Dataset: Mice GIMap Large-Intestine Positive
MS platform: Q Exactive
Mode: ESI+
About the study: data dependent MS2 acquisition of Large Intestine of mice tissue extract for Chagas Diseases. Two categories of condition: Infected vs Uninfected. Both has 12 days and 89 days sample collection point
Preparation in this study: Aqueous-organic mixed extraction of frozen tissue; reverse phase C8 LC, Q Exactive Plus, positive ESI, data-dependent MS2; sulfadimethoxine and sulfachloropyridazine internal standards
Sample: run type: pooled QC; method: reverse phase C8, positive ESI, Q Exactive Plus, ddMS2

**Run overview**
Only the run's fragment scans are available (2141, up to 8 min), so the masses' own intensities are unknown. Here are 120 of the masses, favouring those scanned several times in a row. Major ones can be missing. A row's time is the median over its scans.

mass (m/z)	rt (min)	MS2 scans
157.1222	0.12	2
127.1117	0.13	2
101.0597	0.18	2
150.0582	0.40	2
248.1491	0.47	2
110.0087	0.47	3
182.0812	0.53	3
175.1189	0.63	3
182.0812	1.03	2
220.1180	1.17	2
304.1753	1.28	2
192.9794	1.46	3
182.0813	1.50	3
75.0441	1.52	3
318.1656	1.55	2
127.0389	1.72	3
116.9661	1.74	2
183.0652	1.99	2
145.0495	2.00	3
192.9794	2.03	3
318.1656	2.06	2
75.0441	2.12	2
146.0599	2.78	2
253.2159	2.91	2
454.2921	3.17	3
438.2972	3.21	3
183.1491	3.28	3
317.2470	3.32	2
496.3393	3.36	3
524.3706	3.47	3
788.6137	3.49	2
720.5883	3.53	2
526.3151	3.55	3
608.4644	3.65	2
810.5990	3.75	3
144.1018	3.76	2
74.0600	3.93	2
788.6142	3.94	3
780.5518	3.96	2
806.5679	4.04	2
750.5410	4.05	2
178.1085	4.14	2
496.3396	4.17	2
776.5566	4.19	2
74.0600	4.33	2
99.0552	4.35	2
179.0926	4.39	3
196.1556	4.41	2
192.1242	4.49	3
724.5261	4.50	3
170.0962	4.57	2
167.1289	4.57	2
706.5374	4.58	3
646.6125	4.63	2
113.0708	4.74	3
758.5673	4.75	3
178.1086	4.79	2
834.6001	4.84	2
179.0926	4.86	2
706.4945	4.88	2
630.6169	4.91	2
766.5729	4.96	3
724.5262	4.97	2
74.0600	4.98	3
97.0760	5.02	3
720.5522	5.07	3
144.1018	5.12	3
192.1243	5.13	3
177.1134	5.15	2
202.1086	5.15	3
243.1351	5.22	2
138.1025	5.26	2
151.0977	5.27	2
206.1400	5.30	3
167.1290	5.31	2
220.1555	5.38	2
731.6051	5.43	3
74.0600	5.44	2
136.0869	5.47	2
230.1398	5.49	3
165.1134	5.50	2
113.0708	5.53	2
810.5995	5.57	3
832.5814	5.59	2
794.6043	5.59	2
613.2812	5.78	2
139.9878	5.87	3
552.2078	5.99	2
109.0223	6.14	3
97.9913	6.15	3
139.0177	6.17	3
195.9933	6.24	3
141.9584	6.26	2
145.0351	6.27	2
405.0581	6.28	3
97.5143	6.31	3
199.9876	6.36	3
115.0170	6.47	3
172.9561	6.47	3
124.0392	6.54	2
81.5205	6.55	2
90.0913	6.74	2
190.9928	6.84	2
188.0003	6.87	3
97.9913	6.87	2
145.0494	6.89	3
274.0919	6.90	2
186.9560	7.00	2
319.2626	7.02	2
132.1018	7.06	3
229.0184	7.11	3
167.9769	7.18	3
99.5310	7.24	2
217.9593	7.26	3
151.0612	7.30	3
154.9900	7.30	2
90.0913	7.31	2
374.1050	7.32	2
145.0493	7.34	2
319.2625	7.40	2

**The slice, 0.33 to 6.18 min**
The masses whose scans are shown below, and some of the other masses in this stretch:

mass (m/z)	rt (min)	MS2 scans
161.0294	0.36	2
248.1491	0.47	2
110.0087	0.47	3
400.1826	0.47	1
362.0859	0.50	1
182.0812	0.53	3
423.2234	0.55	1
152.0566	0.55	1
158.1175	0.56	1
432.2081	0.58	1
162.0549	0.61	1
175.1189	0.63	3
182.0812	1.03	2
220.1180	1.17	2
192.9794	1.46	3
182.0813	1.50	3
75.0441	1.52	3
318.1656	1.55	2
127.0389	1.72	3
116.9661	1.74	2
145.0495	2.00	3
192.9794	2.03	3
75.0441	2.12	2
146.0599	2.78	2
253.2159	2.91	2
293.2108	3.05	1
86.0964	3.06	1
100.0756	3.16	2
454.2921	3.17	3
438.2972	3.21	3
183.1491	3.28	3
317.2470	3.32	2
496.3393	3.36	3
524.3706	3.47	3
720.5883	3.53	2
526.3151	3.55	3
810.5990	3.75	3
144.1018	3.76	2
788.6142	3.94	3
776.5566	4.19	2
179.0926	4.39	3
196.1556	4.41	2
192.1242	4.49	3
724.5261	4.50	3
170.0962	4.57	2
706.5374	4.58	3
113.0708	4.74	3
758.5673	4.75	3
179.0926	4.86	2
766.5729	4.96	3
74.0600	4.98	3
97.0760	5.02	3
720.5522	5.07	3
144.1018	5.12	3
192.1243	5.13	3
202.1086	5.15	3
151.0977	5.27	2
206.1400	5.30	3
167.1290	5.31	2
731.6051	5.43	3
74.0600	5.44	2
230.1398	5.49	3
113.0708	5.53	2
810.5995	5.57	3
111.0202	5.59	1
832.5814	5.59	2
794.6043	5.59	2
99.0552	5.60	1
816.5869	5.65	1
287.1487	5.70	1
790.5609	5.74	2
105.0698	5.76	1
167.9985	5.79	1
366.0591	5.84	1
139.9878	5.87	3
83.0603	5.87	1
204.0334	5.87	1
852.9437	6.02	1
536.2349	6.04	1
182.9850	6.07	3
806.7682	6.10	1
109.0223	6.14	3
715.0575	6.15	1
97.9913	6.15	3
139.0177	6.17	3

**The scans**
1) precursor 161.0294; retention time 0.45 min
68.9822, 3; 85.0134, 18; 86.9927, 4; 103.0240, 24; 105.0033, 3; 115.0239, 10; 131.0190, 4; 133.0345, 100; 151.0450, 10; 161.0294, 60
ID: Probably not a sample metabolite as such: magnesium adduct ion, MgC4H9O5+.

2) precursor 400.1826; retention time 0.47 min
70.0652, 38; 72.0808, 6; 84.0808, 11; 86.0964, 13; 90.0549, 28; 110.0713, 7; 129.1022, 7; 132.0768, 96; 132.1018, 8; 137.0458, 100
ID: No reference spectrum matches. Formula candidates: C16H26N5O7+, score 0.36. Small ions: 137.0458 C5H5N4O+, 132.1018 C6H14NO2+, 129.1022 C6H13N2O+, 110.0713 C5H8N3+, 90.0549 C3H8NO2+, 86.0964 C5H12N+, 84.0808 C5H10N+, 72.0808 C4H10N+, 70.0652 C4H8N+.

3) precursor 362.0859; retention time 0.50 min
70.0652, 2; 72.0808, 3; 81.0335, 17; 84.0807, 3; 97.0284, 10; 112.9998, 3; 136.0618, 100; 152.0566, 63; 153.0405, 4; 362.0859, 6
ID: Tentative composition C11H17N5O7P+. Class: Purine nucleotides.
Assigned peaks:
362.0859 = C11H17N5O7P+ (precursor)
152.0566 = C5H6N5O+
136.0618 = C5H6N5+
97.0284 = C5H5O2+
81.0335 = C5H5O+

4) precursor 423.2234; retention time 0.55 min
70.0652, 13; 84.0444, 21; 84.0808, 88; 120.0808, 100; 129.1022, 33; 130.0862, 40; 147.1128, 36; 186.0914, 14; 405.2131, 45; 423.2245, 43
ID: [M+H]+ of C20H30N4O6; probably glutamylphenylalanyllysine, NCCCCC(NC(=O)C(Cc1ccccc1)NC(=O)C(N)CCC(=O)O)C(=O)O or a near isomer. Class: Polypeptides.
Assigned peaks:
423.2245 = C20H31N4O6+ (precursor)
405.2131 = C20H29N4O5+ (H2O lost)
186.0914 = C12H12NO+
147.1128 = C6H15N2O2+
130.0862 = C6H12NO2+
129.1022 = C6H13N2O+
120.0808 = C8H10N+
84.0808 = C5H10N+
84.0444 = C4H6NO+
70.0652 = C4H8N+

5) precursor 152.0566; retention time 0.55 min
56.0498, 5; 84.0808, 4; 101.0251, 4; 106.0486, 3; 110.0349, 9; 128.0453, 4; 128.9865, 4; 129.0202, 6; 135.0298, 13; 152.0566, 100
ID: The ion is C5H6N5O+.

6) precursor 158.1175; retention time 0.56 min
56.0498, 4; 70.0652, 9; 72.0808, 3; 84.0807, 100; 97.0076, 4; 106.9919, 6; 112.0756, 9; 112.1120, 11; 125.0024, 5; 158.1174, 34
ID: Ion C8H16NO2+, likely [M+H]+ of C8H15NO2; structure open.
Assigned peaks:
158.1174 = C8H16NO2+ (precursor)
112.1120 = C7H14N+ (CH2O2 lost)
112.0756 = C6H10NO+ (C2H6O lost)
84.0807 = C5H10N+ (C3H6O2 lost)
70.0652 = C4H8N+ (C4H8O2 lost)
56.0498 = C3H6N+

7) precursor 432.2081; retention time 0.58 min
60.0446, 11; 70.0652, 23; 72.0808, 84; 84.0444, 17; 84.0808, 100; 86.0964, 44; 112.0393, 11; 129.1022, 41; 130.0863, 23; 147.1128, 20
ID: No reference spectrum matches. Formula candidates: C17H30N5O8+, score 0.29. Small ions: 147.1128 C6H15N2O2+, 130.0863 C6H12NO2+, 129.1022 C6H13N2O+, 112.0393 C5H6NO2+, 86.0964 C5H12N+, 84.0808 C5H10N+, 84.0444 C4H6NO+, 72.0808 C4H10N+, 70.0652 C4H8N+, 60.0446 C2H6NO+.

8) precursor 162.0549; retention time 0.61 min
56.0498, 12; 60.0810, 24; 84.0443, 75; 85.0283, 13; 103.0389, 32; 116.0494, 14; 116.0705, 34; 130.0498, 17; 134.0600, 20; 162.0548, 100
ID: Ion C9H8NO2+, likely [M+H]+ of C9H7NO2; structure open.

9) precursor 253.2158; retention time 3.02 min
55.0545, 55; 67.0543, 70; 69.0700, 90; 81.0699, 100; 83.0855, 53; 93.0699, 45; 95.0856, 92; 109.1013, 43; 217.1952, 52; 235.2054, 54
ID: Ion C16H29O2+; neutral C16H28O2, RDBE 3; structure open.
Assigned peaks:
235.2054 = C16H27O+ (H2O lost)
217.1952 = C16H25+ (2 H2O lost)
109.1013 = C8H13+
95.0856 = C7H11+
93.0699 = C7H9+
83.0855 = C6H11+
81.0699 = C6H9+
69.0700 = C5H9+
67.0543 = C5H7+
55.0545 = C4H7+

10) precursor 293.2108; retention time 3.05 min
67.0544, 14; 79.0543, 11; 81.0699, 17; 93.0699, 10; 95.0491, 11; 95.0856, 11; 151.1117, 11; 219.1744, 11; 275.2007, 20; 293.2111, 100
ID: The ion is C18H29O3+. Class: Fatty Acyls.
Assigned peaks:
293.2111 = C18H29O3+ (precursor)
275.2007 = C18H27O2+ (H2O lost)
219.1744 = C15H23O+ (C3H6O2 lost)
151.1117 = C10H15O+
95.0856 = C7H11+
95.0491 = C6H7O+
93.0699 = C7H9+
81.0699 = C6H9+
79.0543 = C6H7+
67.0544 = C5H7+

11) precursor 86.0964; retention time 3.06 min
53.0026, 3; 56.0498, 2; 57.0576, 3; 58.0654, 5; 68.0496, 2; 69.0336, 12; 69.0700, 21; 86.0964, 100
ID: The ion is C5H12N+. May be an in-source fragment.
Assigned peaks:
86.0964 = C5H12N+ (precursor)
69.0700 = C5H9+ (NH3 lost)
58.0654 = C3H8N+ (C2H4 lost)
56.0498 = C3H6N+ (C2H6 lost)

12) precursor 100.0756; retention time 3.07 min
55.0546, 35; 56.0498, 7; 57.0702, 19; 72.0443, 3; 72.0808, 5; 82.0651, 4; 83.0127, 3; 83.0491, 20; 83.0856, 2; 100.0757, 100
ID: The ion is C5H10NO+.
Assigned peaks:
100.0757 = C5H10NO+ (precursor)
83.0491 = C5H7O+ (NH3 lost)
82.0651 = C5H8N+ (H2O lost)
72.0808 = C4H10N+ (CO lost)
72.0443 = C3H6NO+ (C2H4 lost)
57.0702 = C4H9+ (HNCO lost)
56.0498 = C3H6N+ (C2H4O lost)
55.0546 = C4H7+ (CH3NO lost)

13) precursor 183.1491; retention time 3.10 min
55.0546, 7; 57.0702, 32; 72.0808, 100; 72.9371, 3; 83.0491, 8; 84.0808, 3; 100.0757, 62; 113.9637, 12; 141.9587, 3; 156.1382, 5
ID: The ion is C10H19N2O+.
Assigned peaks:
156.1382 = C9H18NO+ (HCN lost)
100.0757 = C5H10NO+ (C5H9N lost)
83.0491 = C5H7O+
72.0808 = C4H10N+
57.0702 = C4H9+
55.0546 = C4H7+

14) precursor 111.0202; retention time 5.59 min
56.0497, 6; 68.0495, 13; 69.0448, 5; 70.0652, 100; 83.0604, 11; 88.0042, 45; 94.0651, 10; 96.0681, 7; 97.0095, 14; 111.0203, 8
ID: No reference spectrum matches. No confident formula.

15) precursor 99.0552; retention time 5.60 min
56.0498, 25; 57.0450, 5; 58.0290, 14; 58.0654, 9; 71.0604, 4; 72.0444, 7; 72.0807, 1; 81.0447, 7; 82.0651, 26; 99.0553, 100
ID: The ion is C4H7N2O+.
Assigned peaks:
99.0553 = C4H7N2O+ (precursor)
81.0447 = C4H5N2+ (H2O lost)
72.0444 = C3H6NO+ (HCN lost)
71.0604 = C3H7N2+ (CO lost)
58.0290 = C2H4NO+ (C2H3N lost)
57.0450 = C2H5N2+ (C2H2O lost)
56.0498 = C3H6N+ (HNCO lost)

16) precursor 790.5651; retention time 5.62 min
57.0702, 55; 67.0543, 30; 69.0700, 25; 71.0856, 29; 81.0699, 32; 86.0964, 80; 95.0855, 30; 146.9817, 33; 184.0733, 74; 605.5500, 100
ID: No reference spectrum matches. No confident formula. Small ions: 95.0855 C7H11+, 86.0964 C5H12N+, 81.0699 C6H9+, 71.0856 C5H11+, 69.0700 C5H9+, 67.0543 C5H7+, 57.0702 C4H9+.

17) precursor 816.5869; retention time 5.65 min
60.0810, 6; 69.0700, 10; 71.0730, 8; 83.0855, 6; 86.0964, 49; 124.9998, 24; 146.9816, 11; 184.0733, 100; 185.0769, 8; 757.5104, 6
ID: Tentative composition C46H84NNaO7P+. Class: Glycerophospholipids.
Assigned peaks:
146.9816 = C2H5NaO4P+
86.0964 = C5H12N+
83.0855 = C6H11+
69.0700 = C5H9+
60.0810 = C3H10N+

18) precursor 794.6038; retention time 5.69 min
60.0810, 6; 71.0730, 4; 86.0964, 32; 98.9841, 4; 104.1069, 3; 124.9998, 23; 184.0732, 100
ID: ether phosphatidylcholine; PC O-38:5; C46H84NO7P; [M+H]+.
Assigned peaks:
184.0732 = C5H15NO4P+
124.9998 = C2H6O4P+
98.9841 = H4O4P+
86.0964 = C5H12N+
60.0810 = C3H10N+

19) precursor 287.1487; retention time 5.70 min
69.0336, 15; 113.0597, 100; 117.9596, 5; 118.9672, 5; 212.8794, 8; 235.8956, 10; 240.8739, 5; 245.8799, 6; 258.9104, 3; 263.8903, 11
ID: Tentatively C=C(C)C(=O)OCCOCCOCCOC(=O)C(=C)C (C14H22O6, [M+H]+). Class: Carboxylic acids and derivatives.
Assigned peaks:
113.0597 = C6H9O2+
69.0336 = C4H5O+
Possible structures for C14H22O6 [M+H]+ (probability):
0.64 C=C(C)C(=O)OCCOCCOCCOC(=O)C(=C)C
0.36 something else

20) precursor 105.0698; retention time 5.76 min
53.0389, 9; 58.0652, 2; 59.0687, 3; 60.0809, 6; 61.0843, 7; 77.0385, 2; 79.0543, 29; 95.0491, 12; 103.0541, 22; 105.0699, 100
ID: The ion is C8H9+.

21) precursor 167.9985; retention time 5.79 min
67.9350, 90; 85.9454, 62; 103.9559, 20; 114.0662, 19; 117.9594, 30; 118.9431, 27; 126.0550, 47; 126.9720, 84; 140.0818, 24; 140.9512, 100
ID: Reads as inorganic or metal-containing ion.

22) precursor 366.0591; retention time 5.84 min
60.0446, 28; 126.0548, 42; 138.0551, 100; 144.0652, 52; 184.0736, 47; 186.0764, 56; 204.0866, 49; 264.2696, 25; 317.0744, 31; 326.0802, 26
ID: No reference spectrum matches. No confident formula. Small ions: 144.0652 C6H10NO3+, 138.0551 C7H8NO2+, 126.0548 C6H8NO2+, 60.0446 C2H6NO+.

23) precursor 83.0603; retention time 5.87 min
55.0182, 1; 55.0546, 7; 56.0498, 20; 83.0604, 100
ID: Ion C4H7N2+, likely [M+H]+ of C4H6N2; structure open.
Assigned peaks:
83.0604 = C4H7N2+ (precursor)
56.0498 = C3H6N+ (HCN lost)
Possible structures for C4H6N2 [M+H]+ (probability):
0.31 Fomepizole, Cc1cn[nH]c1
0.06 4-methylimidazole, Cc1cnc[nH]1
0.04 N-methylpyrazole, Cn1cccn1
0.59 something else

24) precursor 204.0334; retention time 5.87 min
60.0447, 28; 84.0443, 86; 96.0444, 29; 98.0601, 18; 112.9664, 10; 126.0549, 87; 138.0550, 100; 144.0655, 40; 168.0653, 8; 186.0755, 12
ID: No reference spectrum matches. No confident formula. Small ions: 144.0655 C6H10NO3+, 138.0550 C7H8NO2+, 126.0549 C6H8NO2+, 98.0601 C5H8NO+, 96.0444 C5H6NO+, 84.0443 C4H6NO+, 60.0447 C2H6NO+.

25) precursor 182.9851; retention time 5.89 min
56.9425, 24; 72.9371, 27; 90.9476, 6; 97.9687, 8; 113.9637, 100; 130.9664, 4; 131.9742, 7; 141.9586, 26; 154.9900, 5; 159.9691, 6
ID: Reads as inorganic or metal-containing ion.

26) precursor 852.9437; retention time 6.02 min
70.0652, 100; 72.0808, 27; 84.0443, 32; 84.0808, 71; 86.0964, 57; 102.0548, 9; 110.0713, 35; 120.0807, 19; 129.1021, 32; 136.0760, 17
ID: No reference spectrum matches. No confident formula. Small ions: 136.0760 C8H10NO+, 129.1021 C6H13N2O+, 120.0807 C8H10N+, 110.0713 C5H8N3+, 102.0548 C4H8NO2+, 86.0964 C5H12N+, 84.0808 C5H10N+, 84.0443 C4H6NO+, 72.0808 C4H10N+, 70.0652 C4H8N+.

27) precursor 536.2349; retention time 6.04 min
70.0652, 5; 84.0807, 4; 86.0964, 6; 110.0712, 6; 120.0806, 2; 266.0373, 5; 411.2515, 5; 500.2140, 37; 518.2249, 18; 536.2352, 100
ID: Tentative composition C24H34N5O9+.
Assigned peaks:
536.2352 = C24H34N5O9+ (precursor)
518.2249 = C24H32N5O8+ (H2O lost)
500.2140 = C24H30N5O7+ (2 H2O lost)
266.0373 = C5H8N5O8+
120.0806 = C8H10N+
110.0712 = C5H8N3+
86.0964 = C5H12N+
84.0807 = C5H10N+
70.0652 = C4H8N+

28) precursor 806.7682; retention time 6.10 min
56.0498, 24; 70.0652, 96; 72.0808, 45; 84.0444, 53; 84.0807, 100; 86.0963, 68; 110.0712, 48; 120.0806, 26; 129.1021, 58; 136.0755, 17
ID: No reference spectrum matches. No confident formula. Small ions: 136.0755 C8H10NO+, 129.1021 C6H13N2O+, 120.0806 C8H10N+, 110.0712 C5H8N3+, 86.0963 C5H12N+, 84.0807 C5H10N+, 84.0444 C4H6NO+, 72.0808 C4H10N+, 70.0652 C4H8N+, 56.0498 C3H6N+.

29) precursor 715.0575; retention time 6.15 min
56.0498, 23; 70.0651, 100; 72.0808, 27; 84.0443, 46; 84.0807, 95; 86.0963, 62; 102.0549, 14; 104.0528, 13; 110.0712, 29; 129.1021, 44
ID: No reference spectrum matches. No confident formula. Small ions: 129.1021 C6H13N2O+, 110.0712 C5H8N3+, 102.0549 C4H8NO2+, 86.0963 C5H12N+, 84.0807 C5H10N+, 84.0443 C4H6NO+, 72.0808 C4H10N+, 70.0651 C4H8N+, 56.0498 C3H6N+.

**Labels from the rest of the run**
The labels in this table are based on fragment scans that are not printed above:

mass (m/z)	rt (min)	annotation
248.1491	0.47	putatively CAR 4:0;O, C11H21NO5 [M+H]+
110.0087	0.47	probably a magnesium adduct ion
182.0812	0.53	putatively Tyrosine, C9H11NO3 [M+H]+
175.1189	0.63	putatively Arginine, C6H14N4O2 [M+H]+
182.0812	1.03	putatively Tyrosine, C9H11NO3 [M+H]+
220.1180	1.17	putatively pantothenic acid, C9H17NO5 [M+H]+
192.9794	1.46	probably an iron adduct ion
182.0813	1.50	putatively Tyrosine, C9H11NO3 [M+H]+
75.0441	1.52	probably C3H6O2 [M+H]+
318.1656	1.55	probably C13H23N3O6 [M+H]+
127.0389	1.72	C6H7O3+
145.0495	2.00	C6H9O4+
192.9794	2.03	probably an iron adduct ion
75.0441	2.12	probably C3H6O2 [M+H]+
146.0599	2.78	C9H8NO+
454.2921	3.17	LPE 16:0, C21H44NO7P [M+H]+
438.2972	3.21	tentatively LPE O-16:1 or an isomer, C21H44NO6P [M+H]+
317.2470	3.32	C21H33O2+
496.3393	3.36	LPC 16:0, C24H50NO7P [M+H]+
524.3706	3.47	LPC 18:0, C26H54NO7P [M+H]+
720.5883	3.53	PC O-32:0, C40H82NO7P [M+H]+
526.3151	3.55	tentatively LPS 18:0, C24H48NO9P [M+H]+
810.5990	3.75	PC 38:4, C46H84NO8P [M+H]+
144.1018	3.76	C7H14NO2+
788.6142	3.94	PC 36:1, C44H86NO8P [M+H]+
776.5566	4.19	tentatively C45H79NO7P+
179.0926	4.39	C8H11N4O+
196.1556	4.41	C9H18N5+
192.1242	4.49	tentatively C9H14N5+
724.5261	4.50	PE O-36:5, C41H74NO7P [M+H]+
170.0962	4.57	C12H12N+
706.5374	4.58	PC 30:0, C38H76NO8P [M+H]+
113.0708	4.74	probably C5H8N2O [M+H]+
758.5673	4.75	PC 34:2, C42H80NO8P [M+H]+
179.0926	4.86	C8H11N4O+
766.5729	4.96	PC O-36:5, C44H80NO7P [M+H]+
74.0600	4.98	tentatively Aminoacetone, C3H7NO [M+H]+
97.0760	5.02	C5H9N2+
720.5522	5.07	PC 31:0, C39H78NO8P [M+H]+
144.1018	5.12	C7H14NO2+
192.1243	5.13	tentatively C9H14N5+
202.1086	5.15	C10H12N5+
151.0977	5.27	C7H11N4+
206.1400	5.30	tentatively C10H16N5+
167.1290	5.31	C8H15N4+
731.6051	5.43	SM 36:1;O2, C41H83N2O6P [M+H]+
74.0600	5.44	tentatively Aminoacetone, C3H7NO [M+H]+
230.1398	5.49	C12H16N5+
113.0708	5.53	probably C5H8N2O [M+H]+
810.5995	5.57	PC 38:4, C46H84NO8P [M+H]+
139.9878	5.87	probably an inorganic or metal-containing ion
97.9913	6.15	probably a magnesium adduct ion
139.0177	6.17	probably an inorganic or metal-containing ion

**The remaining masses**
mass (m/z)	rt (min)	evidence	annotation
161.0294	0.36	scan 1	probably a magnesium adduct ion
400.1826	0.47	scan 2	unknown
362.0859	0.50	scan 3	tentatively C11H17N5O7P+
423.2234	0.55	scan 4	likely glutamylphenylalanyllysine or an isomer, C20H30N4O6 [M+H]+
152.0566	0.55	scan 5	probably C5H6N5O+
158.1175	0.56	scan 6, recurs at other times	probably C8H15NO2 [M+H]+ (perhaps background, or a peak's tail)
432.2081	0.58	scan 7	unknown
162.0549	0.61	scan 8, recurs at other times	probably C9H7NO2 [M+H]+ (perhaps background, or a peak's tail)
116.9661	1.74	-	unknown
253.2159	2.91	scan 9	C16H29O2+
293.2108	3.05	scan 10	C18H29O3+
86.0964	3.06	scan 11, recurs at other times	C5H12N+ (perhaps background, or a peak's tail)
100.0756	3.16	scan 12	C5H10NO+
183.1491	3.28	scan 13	C10H19N2O+
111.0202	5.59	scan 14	unknown
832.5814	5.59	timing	probably [M+Na]+ of the molecule that gives 810.5995 (PC 38:4)
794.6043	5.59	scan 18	PC O-38:5, C46H84NO7P [M+H]+
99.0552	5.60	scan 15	C4H7N2O+
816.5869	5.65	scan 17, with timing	probably [M+Na]+ of the molecule that gives 794.6043 (PC O-38:5)
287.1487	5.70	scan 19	tentatively C=C(C)C(=O)OCCOCCOCCOC(=O)C(=C)C, C14H22O6 [M+H]+, usually a lab contaminant
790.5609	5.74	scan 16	unknown
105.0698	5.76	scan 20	probably C8H9+
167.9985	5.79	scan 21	probably an inorganic or metal-containing ion
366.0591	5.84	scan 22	unknown
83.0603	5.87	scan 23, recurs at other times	probably C4H6N2 [M+H]+ (perhaps background, or a peak's tail)
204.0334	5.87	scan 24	unknown
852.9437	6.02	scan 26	unknown
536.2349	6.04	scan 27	tentatively C24H34N5O9+
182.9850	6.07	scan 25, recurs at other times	probably an inorganic or metal-containing ion (perhaps background, or a peak's tail)
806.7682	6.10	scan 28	unknown
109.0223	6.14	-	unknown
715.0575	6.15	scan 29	unknown

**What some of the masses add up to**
- At 5.57 min, 2 masses probably come from one molecule, PC 38:4 (C46H84NO8P): 810.5995 [M+H]+ and 832.5814 [M+Na]+.
- At 5.59 min, 2 masses probably come from one molecule, PC O-38:5 (C46H84NO7P): 794.6043 [M+H]+ and 816.5869 [M+Na]+.